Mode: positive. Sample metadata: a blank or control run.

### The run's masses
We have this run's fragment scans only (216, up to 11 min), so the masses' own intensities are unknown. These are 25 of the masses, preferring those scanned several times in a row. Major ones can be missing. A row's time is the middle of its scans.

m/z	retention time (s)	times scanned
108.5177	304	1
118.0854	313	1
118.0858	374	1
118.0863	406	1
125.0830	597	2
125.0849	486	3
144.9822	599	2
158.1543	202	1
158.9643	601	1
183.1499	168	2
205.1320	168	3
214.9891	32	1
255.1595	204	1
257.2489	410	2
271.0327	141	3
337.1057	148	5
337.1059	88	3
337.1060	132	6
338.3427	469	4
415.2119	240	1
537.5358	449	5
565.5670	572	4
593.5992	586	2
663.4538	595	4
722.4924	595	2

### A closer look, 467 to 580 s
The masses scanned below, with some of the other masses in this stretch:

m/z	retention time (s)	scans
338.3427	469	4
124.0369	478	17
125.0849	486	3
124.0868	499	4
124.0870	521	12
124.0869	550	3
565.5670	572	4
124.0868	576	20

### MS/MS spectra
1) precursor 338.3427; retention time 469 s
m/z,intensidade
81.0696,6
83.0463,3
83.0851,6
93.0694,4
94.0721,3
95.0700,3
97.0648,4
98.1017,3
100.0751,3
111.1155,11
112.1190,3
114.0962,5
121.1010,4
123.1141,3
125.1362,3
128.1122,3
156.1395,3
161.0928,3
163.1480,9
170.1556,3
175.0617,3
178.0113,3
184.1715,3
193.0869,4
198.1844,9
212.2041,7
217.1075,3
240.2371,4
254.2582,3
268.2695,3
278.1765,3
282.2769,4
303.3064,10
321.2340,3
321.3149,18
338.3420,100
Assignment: Ion C22H44NO+, likely [M+H]+ of C22H43NO; structure open.

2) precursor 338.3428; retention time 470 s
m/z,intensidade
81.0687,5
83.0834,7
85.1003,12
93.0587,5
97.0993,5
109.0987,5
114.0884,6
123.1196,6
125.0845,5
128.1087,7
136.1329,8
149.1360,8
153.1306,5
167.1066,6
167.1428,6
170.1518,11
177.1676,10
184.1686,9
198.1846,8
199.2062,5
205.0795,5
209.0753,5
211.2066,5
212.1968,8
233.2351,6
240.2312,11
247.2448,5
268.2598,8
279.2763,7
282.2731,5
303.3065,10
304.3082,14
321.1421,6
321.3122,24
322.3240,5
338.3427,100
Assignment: Composition C22H44NO+; not identified further.

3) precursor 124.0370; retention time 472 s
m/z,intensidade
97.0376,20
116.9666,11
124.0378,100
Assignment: Ion formula probably C4H7NNaO2+. A better scan would help confirm this.

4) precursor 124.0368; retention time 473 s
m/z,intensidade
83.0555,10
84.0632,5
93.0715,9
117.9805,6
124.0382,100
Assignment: Ion formula probably C4H7NNaO2+. A better scan would help confirm this.

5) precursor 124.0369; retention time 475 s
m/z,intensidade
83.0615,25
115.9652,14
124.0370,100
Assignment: Ion formula probably C4H7NNaO2+. A better scan would help confirm this.

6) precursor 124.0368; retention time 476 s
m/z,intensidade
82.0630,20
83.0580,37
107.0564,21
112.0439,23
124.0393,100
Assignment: Ion formula probably C4H7NNaO2+. A better scan would help confirm this.

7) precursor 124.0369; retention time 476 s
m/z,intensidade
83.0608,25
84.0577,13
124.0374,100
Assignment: Ion formula probably C4H7NNaO2+. A better scan would help confirm this.

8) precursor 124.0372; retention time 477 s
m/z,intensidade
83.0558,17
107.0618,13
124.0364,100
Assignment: Ion formula probably C4H7NNaO2+. A better scan would help confirm this.

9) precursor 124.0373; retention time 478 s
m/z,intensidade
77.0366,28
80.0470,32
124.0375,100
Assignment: Ion C4H7NNaO2+, likely [M+Na]+ of C4H7NO2; structure open. A better scan would help confirm this.
Peak formulas, by exact mass:
  124.0375 C4H7NNaO2+ (precursor)
  80.0470 C3H7NNa+ (loss of CO2)

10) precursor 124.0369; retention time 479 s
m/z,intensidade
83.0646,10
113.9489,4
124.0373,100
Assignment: Ion formula probably C4H7NNaO2+. A better scan would help confirm this.

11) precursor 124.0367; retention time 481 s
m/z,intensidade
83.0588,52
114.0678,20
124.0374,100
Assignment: Ion formula probably C4H7NNaO2+. A better scan would help confirm this.

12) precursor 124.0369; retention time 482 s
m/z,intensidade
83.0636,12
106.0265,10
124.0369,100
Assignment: Ion formula probably C4H7NNaO2+. A better scan would help confirm this.

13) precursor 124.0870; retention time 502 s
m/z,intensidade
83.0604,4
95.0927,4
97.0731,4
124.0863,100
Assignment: Composition C6H10N3+; not identified further.

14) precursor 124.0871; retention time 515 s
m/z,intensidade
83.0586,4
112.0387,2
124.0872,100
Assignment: Composition C6H10N3+; not identified further. A better scan would help confirm this.

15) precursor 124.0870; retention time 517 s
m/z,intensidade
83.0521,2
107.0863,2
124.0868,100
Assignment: Composition C6H10N3+; not identified further. A better scan would help confirm this.

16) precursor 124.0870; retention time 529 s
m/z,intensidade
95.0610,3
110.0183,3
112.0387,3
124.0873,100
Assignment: Ion C6H10N3+, likely [M+H]+ of C6H9N3; structure open.

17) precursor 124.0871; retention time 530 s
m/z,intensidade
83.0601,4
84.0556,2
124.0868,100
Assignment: Composition C6H10N3+; not identified further. A better scan would help confirm this.
Peak formulas, by exact mass:
  124.0868 C6H10N3+ (precursor)
  84.0556 C3H6N3+ (loss of C3H4)
  83.0601 C4H7N2+ (loss of C2H3N)

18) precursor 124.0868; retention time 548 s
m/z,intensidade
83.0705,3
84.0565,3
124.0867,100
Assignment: Composition C6H10N3+; not identified further. A better scan would help confirm this.

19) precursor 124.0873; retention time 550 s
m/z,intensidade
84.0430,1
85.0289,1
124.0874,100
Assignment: Ion formula probably C6H10N3+. A better scan would help confirm this.

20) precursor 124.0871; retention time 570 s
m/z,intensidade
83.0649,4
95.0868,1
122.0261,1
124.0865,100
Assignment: Ion C6H10N3+, likely [M+H]+ of C6H9N3; structure open.

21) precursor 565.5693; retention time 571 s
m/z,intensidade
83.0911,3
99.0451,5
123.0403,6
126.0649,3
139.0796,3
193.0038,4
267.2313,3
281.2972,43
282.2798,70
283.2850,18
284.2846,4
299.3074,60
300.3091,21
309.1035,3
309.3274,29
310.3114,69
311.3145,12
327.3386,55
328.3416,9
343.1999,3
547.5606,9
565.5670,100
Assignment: Likely N-[2-(hexadecanoylamino)ethyl]octadecanamide, CCCCCCCCCCCCCCCCCC(=O)NCCNC(=O)CCCCCCCCCCCCCCC or a close isomer (C36H72N2O2, [M+H]+).
Peak formulas, by exact mass:
  565.5670 C36H73N2O2+ (precursor)
  327.3386 C20H43N2O+
  310.3114 C20H40NO+
  309.3274 C20H41N2+
  299.3074 C18H39N2O+
  282.2798 C18H36NO+
  267.2313 C17H31O2+

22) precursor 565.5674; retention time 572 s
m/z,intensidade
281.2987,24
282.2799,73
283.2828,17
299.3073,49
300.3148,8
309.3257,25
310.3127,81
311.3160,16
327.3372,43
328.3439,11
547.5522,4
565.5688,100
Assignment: Composition C36H73N2O2+; not identified further.
Peak formulas, by exact mass:
  565.5688 C36H73N2O2+ (precursor)
  547.5522 C36H71N2O+ (loss of H2O)
  327.3372 C20H43N2O+
  309.3257 C20H41N2+
  299.3073 C18H39N2O+
  282.2799 C18H36NO+

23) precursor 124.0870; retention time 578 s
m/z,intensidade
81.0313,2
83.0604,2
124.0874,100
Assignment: Composition C6H10N3+; not identified further.
Peak formulas, by exact mass:
  124.0874 C6H10N3+ (precursor)
  83.0604 C4H7N2+ (loss of C2H3N)
  81.0313 C3H3N3+•

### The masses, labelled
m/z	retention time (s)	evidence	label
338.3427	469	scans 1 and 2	probably C22H43NO [M+H]+
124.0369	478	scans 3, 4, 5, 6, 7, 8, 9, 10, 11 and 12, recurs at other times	probably C4H7NO2 [M+Na]+ (perhaps background, or a peak's tail)
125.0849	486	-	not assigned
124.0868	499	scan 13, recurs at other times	probably C6H10N3+ (perhaps background, or a peak's tail)
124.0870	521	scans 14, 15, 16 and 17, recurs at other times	probably C6H9N3 [M+H]+ (perhaps background, or a peak's tail)
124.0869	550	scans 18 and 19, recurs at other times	probably C6H10N3+ (perhaps background, or a peak's tail)
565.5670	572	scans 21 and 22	likely N-[2-(hexadecanoylamino)ethyl]octadecanamide or an isomer, C36H72N2O2 [M+H]+, usually a lab contaminant
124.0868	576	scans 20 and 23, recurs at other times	probably C6H9N3 [M+H]+ (perhaps background, or a peak's tail)